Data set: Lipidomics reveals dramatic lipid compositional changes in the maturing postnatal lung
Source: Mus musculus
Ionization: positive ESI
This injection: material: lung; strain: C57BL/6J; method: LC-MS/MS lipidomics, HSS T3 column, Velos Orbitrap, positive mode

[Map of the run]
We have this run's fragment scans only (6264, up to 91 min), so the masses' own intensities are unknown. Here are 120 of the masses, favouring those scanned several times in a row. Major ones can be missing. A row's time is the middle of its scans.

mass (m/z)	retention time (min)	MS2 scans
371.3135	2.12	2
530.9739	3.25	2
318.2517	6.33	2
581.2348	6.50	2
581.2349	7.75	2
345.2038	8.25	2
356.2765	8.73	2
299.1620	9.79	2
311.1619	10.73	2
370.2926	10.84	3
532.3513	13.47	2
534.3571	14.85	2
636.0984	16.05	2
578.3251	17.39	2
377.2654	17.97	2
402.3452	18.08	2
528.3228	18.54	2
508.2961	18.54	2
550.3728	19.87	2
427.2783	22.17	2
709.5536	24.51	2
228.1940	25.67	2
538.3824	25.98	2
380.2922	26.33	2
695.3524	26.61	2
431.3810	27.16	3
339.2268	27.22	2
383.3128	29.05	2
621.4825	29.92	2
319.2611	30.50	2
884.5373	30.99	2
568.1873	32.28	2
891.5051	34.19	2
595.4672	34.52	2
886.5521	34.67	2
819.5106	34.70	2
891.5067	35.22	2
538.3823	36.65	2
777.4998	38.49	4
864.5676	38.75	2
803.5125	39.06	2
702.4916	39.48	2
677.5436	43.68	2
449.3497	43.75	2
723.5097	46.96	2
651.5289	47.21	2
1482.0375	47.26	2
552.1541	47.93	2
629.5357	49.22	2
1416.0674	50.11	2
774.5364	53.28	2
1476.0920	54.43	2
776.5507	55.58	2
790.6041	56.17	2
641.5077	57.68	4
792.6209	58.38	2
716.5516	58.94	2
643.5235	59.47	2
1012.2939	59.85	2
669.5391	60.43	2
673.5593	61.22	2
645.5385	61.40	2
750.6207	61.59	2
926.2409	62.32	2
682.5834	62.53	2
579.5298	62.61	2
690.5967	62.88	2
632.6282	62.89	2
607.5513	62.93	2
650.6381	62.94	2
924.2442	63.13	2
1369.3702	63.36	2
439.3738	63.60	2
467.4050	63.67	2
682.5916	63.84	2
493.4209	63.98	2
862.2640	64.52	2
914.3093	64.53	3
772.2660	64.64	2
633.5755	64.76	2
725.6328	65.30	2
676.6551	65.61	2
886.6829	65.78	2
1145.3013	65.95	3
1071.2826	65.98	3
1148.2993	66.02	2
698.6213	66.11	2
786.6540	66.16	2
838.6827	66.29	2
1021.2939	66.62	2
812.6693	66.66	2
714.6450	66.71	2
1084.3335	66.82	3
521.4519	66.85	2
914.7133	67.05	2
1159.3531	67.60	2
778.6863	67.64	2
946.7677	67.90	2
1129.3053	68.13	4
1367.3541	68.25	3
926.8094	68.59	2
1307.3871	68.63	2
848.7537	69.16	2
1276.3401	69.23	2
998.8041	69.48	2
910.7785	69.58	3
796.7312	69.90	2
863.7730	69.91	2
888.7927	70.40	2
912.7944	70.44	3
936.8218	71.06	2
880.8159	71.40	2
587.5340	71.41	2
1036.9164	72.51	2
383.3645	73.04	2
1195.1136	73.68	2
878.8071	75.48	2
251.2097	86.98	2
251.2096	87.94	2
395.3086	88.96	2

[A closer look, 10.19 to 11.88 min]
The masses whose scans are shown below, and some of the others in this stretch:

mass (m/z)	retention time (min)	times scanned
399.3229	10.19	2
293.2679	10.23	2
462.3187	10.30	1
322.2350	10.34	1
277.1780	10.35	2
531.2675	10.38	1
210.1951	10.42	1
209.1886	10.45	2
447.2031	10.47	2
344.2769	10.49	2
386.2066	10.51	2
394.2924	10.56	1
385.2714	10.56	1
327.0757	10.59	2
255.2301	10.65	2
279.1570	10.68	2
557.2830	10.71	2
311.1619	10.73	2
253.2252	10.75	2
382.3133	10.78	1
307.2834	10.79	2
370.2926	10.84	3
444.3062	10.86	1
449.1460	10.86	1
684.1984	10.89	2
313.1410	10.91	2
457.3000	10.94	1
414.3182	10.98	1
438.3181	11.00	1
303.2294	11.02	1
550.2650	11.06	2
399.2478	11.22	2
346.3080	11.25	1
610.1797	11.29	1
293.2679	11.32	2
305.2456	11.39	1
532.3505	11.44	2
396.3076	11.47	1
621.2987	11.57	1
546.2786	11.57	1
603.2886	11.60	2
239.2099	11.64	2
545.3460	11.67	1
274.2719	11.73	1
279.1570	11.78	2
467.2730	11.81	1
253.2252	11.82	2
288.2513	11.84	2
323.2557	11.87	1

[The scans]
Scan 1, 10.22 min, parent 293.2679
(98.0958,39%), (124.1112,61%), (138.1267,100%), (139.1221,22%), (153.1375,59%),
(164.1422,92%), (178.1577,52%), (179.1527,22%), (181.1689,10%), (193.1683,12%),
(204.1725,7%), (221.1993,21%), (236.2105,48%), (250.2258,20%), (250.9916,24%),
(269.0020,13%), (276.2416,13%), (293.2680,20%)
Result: Ion C17H33N4+, likely [M+H]+ of C17H32N4; structure open. Estimated probability 0.95.
Peak assignments:
  293.2680 C17H33N4+ (precursor)
  276.2416 C17H30N3+ (loss of NH3)
  250.2258 C15H28N3+ (loss of C2H5N)
  236.2105 C14H26N3+ (loss of C3H7N)
  221.1993 C14H25N2+ (loss of C3H8N2)
  204.1725 C14H22N+ (loss of C3H11N3)
  193.1683 C12H21N2+
  181.1689 C11H21N2+
  179.1527 C11H19N2+
  178.1577 C12H20N+
  164.1422 C11H18N+
  153.1375 C9H17N2+
  139.1221 C8H15N2+
  138.1267 C9H16N+
  124.1112 C8H14N+
  98.0958 C6H12N+

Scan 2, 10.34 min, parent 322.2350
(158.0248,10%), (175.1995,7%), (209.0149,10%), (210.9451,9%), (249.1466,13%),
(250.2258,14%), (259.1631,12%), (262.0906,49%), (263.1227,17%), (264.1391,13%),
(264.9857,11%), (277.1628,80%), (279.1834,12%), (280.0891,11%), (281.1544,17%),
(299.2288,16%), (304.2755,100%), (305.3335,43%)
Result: Ion formula probably C19H32NO3+. Much of the strong signal is not assigned to this ion.

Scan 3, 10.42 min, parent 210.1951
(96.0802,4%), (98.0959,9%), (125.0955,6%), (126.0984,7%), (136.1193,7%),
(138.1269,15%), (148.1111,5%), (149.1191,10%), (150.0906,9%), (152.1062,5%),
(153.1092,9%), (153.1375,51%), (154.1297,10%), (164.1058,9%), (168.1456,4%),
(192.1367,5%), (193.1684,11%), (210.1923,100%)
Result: Neutral losses: NH3 to 193.1684. Formula candidates: C12H24N3+ 0.66. Top candidate: [M+H]+ of C12H23N3. Assuming C12H24N3+: peaks explained: 193.1684 C12H21N2+, 153.1375 C9H17N2+, 138.1269 C9H16N+, 98.0959 C6H12N+, 96.0802 C6H10N+. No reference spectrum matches.

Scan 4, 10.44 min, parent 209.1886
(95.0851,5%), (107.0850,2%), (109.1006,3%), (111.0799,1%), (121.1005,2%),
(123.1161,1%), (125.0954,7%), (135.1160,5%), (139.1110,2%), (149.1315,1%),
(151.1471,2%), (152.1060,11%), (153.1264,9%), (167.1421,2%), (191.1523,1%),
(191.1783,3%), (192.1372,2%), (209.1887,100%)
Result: Ion C14H25O+, likely [M+H]+ of C14H24O; structure open. Estimated probability 0.86.
Peak assignments:
  209.1887 C14H25O+ (precursor)
  191.1783 C14H23+ (loss of H2O)
  167.1421 C11H19O+ (loss of C3H6)
  153.1264 C10H17O+ (loss of C4H8)
  151.1471 C11H19+ (loss of C3H6O)
  149.1315 C11H17+ (loss of C3H8O)
  139.1110 C9H15O+ (loss of C5H10)
  135.1160 C10H15+ (loss of C4H10O)
  125.0954 C8H13O+ (loss of C6H12)
  123.1161 C9H15+ (loss of C5H10O)
  121.1005 C9H13+ (loss of C5H12O)
  111.0799 C7H11O+ (loss of C7H14)
  109.1006 C8H13+
  107.0850 C8H11+
  95.0851 C7H11+

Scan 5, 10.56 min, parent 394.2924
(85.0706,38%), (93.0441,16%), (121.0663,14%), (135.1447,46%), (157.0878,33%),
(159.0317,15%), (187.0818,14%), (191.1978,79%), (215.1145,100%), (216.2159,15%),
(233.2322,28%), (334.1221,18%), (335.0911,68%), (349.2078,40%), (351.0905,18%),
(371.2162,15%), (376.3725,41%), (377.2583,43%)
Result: Fragments with one fitting formula: 93.0441 C5H5N2+. No confident formula. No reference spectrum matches.

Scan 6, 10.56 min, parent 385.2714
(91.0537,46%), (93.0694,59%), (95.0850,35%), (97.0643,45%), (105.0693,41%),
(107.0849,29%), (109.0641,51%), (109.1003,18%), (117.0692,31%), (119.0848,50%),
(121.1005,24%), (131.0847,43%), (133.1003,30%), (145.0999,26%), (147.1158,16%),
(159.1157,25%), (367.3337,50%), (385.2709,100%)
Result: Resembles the [M+H]+ spectrum of FA 22:6 (m/z 329.2475); the precursor differs by +C3H4O. That gives C25H36O3 ([M+H]+). The scaffold is a hypothesis.
Peak assignments:
  385.2709 C25H37O3+ (precursor)
  159.1157 C12H15+
  147.1158 C11H15+
  145.0999 C11H13+
  133.1003 C10H13+
  131.0847 C10H11+
  121.1005 C9H13+
  119.0848 C9H11+
  117.0692 C9H9+
  109.1003 C8H13+
  107.0849 C8H11+
  105.0693 C8H9+
  95.0850 C7H11+
  93.0694 C7H9+
  91.0537 C7H7+

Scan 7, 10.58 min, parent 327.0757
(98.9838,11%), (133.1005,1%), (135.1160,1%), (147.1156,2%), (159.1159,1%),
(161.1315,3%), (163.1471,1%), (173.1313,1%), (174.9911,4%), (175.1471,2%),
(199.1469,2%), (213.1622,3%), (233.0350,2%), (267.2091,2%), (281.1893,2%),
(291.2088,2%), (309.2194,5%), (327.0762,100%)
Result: No confident formula. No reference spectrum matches.

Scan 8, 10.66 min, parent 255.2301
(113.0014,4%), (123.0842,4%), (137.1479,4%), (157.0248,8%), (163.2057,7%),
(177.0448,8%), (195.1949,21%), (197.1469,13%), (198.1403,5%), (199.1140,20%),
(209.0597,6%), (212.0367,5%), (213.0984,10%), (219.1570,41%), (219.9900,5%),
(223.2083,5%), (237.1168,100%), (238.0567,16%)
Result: The ion is C16H31O2+. A better scan would help confirm this. Much of the strong signal is not assigned to this ion.

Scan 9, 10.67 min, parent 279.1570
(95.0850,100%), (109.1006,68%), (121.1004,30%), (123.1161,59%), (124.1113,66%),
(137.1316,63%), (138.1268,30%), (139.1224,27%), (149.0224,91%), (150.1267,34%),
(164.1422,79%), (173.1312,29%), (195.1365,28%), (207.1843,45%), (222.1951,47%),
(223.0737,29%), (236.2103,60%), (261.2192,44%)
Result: The ion is C16H23O4+. Estimated probability 0.97.
Peak assignments:
  195.1365 C12H19O2+ (loss of C4H4O2)
  173.1312 C13H17+
  149.0224 C8H5O3+
  137.1316 C10H17+
  123.1161 C9H15+
  121.1004 C9H13+
  109.1006 C8H13+
  95.0850 C7H11+

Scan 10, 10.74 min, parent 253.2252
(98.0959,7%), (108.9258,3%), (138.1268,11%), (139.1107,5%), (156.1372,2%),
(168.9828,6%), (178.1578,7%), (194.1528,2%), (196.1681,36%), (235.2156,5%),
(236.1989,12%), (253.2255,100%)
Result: The ion is C15H29N2O+. Estimated probability 0.99.
Peak assignments:
  253.2255 C15H29N2O+ (precursor)
  236.1989 C15H26NO+ (loss of NH3)
  235.2156 C15H27N2+ (loss of H2O)
  196.1681 C12H22NO+ (loss of C3H7N)
  194.1528 C12H20NO+ (loss of C3H9N)
  178.1578 C12H20N+ (loss of C3H9NO)
  156.1372 C9H18NO+ (loss of C6H11N)
  139.1107 C9H15O+
  138.1268 C9H16N+
  98.0959 C6H12N+

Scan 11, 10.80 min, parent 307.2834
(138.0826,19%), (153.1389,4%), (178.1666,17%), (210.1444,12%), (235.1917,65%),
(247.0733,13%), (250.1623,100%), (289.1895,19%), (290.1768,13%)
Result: The ion is C18H35N4+. A better scan would help confirm this. Much of the strong signal is not assigned to this ion.

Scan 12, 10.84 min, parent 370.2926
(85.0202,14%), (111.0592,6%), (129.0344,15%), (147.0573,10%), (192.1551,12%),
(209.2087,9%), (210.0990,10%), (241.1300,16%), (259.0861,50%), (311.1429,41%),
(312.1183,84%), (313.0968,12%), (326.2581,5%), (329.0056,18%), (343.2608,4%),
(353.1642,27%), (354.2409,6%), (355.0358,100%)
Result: Ion formula probably C21H40NO4+. A better scan would help confirm this. Much of the strong signal is not assigned to this ion.

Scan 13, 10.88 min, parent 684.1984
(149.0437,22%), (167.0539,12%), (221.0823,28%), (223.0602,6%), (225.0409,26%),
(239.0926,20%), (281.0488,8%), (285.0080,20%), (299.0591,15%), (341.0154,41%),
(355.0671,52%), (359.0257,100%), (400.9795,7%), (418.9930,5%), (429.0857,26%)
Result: Reads as siloxane background ion. Estimated probability 0.95.

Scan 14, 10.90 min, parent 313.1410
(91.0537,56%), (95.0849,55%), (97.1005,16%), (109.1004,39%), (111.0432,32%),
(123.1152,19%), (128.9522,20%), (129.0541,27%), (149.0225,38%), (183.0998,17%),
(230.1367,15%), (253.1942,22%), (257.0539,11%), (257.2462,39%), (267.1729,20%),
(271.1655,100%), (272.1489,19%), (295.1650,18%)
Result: Ion formula probably C19H21O4+. This spectrum alone may not be enough to confirm it. Estimated probability 0.79.
Peak assignments:
  183.0998 C10H15O3+
  149.0225 C8H5O3+
  129.0541 C6H9O3+
  123.1152 C9H15+
  111.0432 C6H7O2+
  109.1004 C8H13+
  97.1005 C7H13+
  95.0849 C7H11+
  91.0537 C7H7+

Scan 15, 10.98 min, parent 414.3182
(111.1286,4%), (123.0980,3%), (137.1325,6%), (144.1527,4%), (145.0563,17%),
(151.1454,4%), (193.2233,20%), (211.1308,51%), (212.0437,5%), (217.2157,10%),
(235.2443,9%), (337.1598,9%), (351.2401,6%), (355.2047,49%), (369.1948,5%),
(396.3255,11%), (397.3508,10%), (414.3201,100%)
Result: Ion formula probably C23H44NO5+.

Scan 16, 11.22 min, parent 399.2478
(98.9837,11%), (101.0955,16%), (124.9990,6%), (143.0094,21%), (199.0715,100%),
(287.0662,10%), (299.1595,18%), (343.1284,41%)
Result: Likely Tri(butoxyethyl)phosphate, CCCCOCCOP(=O)(OCCOCCCC)OCCOCCCC or a close isomer (C18H39O7P, [M+H]+). Estimated probability 0.88. Likely class: Organic phosphoric acids and derivatives.
Peak assignments:
  299.1595 C12H28O6P+
  199.0715 C6H16O5P+
  143.0094 C2H8O5P+
  124.9990 C2H6O4P+
  101.0955 C6H13O+
  98.9837 H4O4P+
Possible structures for C18H39O7P [M+H]+ (probability):
  Tri(butoxyethyl)phosphate, CCCCOCCOP(=O)(OCCOCCCC)OCCOCCCC 44%
  not listed 56%

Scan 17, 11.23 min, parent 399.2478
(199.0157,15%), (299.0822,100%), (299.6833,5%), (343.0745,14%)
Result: Ion formula probably C18H40O7P+. Much of the strong signal is not assigned to this ion.

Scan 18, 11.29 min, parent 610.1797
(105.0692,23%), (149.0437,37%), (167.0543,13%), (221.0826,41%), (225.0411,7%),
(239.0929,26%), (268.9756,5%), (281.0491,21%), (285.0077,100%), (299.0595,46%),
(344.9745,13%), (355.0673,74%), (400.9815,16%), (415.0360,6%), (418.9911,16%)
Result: Fragments with one fitting formula: 149.0437 C5H9O5+, 105.0692 C8H9+. No confident formula. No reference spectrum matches.

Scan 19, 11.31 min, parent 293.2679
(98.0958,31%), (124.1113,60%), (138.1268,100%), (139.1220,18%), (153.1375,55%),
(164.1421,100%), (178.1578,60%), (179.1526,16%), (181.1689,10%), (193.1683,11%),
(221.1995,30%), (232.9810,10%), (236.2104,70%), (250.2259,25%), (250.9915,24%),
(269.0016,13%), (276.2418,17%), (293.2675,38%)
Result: Ion C17H33N4+, likely [M+H]+ of C17H32N4; structure open. Estimated probability 0.95.
Peak assignments:
  293.2675 C17H33N4+ (precursor)
  276.2418 C17H30N3+ (loss of NH3)
  250.2259 C15H28N3+ (loss of C2H5N)
  236.2104 C14H26N3+ (loss of C3H7N)
  221.1995 C14H25N2+ (loss of C3H8N2)
  193.1683 C12H21N2+
  181.1689 C11H21N2+
  179.1526 C11H19N2+
  178.1578 C12H20N+
  164.1421 C11H18N+
  153.1375 C9H17N2+
  139.1220 C8H15N2+
  138.1268 C9H16N+
  124.1113 C8H14N+
  98.0958 C6H12N+

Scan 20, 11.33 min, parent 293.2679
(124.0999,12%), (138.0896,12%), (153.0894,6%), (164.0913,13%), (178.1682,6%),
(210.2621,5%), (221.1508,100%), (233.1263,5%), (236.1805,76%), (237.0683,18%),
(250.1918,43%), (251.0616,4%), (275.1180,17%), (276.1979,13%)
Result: The ion is C17H33N4+. A better scan would help confirm this. Much of the strong signal is not assigned to this ion.

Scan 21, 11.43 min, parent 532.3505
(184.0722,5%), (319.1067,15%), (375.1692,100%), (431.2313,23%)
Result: Formula candidates: C31H51NO4P+ 0.80. Top candidate: [M+H]+ of C31H50NO4P. Assuming C31H51NO4P+: fragment formulas: 431.2313 C25H36O4P+, 375.1692 C21H28O4P+, 319.1067 C17H20O4P+, 184.0722 C5H15NO4P+. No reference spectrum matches.

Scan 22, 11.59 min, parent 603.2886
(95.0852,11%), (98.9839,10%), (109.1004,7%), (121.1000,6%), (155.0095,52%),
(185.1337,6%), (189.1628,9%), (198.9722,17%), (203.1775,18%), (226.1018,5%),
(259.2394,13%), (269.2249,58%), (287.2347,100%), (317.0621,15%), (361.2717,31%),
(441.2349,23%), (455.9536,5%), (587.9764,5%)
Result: Tentatively the lipid LPI 20:4 (C29H49O12P, [M+H-H2O]+). Estimated probability 0.56.
Peak assignments:
  361.2717 C23H37O3+
  317.0621 C9H18O10P+
  287.2347 C20H31O+
  269.2249 C20H29+
  259.2394 C19H31+
  203.1775 C15H23+
  189.1628 C14H21+
  155.0095 C3H8O5P+
  121.1000 C9H13+
  109.1004 C8H13+
  98.9839 H4O4P+
  95.0852 C7H11+

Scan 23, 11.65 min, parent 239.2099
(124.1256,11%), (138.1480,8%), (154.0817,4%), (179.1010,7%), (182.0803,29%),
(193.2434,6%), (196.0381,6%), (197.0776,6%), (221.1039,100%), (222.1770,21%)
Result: The ion is C14H27N2O+. A better scan would help confirm this. Much of the strong signal is not assigned to this ion.

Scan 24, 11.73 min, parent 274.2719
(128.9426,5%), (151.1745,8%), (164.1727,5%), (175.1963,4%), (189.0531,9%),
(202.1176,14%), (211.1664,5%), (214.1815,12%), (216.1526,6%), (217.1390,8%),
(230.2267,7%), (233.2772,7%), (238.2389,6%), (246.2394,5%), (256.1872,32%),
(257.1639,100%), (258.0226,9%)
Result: Ion formula probably C16H36NO2+. Much of the strong signal is not assigned to this ion.

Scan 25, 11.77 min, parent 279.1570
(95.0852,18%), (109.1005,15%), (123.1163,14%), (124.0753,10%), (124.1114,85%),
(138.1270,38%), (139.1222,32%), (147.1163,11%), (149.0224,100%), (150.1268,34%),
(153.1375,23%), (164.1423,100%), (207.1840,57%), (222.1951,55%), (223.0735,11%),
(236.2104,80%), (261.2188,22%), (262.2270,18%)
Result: Ion formula probably C16H23O4+.

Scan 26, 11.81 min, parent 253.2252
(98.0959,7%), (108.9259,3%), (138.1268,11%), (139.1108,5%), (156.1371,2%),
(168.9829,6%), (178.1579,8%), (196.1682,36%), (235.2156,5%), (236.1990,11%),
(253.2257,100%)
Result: The ion is C15H29N2O+. Estimated probability 0.99.
Peak assignments:
  253.2257 C15H29N2O+ (precursor)
  236.1990 C15H26NO+ (loss of NH3)
  235.2156 C15H27N2+ (loss of H2O)
  196.1682 C12H22NO+ (loss of C3H7N)
  178.1579 C12H20N+ (loss of C3H9NO)
  156.1371 C9H18NO+ (loss of C6H11N)
  139.1108 C9H15O+
  138.1268 C9H16N+
  98.0959 C6H12N+

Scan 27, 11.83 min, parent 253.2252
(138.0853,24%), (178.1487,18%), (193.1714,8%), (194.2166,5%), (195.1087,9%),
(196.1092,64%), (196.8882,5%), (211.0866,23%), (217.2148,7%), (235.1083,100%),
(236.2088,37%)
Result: The ion is C15H29N2O+. A better scan would help confirm this. Much of the strong signal is not assigned to this ion.

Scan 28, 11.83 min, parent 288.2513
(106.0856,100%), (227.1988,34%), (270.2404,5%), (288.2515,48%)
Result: Likely Lauryl diethanolamide, CCCCCCCCCCCC(=O)N(CCO)CCO or a close isomer (C16H33NO3, [M+H]+). Estimated probability 0.83. Likely class: Fatty Acyls.
Peak assignments:
  288.2515 C16H34NO3+ (precursor)
  270.2404 C16H32NO2+ (loss of H2O)
  227.1988 C14H27O2+ (loss of C2H7NO)
  106.0856 C4H12NO2+
Possible structures for C16H33NO3 [M+H]+ (probability):
  Lauryl diethanolamide, CCCCCCCCCCCC(=O)N(CCO)CCO 43%
  not listed 57%

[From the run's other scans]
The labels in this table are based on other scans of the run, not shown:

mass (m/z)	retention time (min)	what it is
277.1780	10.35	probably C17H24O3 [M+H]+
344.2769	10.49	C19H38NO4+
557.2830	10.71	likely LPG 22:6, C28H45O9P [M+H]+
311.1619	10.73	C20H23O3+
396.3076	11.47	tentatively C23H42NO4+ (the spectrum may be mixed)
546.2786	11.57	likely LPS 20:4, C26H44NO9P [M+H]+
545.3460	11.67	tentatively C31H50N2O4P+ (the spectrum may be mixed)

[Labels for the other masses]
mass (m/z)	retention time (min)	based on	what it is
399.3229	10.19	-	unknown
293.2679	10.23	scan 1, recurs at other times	probably C17H32N4 [M+H]+ (perhaps background, or a peak's tail)
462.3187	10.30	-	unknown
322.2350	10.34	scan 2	tentatively C19H32NO3+ (the spectrum may be mixed)
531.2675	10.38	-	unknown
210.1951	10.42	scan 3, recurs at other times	unknown (perhaps background, or a peak's tail)
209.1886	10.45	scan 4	probably C14H24O [M+H]+
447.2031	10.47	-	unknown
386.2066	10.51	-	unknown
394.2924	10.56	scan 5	unknown
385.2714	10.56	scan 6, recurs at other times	probably C25H36O3 [M+H]+ (perhaps background, or a peak's tail)
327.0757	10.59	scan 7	unknown
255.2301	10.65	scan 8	probably C16H31O2+ (the spectrum may be mixed)
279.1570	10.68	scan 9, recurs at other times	C16H23O4+ (perhaps background, or a peak's tail)
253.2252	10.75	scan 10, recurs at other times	C15H29N2O+ (perhaps background, or a peak's tail)
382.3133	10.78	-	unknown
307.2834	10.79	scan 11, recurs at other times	probably C18H35N4+ (the spectrum may be mixed) (perhaps background, or a peak's tail)
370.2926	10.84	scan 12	tentatively C21H40NO4+ (the spectrum may be mixed)
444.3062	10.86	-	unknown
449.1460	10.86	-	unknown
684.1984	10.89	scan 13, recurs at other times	probably a siloxane background ion (perhaps background, or a peak's tail)
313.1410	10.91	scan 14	tentatively C19H21O4+
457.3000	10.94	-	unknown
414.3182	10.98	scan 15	tentatively C23H44NO5+
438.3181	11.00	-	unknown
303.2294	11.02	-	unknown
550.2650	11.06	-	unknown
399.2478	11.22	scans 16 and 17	likely Tri(butoxyethyl)phosphate or an isomer, C18H39O7P [M+H]+, usually a lab contaminant
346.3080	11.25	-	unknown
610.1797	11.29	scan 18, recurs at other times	unknown (perhaps background, or a peak's tail)
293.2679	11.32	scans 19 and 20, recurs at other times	probably C17H32N4 [M+H]+ (perhaps background, or a peak's tail)
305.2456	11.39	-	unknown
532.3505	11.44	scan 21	unknown
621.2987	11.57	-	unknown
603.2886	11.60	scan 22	tentatively LPI 20:4, C29H49O12P [M+H-H2O]+
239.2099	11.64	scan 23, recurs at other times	probably C14H27N2O+ (the spectrum may be mixed) (perhaps background, or a peak's tail)
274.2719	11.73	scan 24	tentatively C16H36NO2+ (the spectrum may be mixed)
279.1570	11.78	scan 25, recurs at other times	tentatively C16H23O4+ (perhaps background, or a peak's tail)
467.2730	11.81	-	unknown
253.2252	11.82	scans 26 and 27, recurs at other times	C15H29N2O+ (perhaps background, or a peak's tail)
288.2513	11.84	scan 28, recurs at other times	likely Lauryl diethanolamide or an isomer, C16H33NO3 [M+H]+, usually a lab contaminant (perhaps background, or a peak's tail)
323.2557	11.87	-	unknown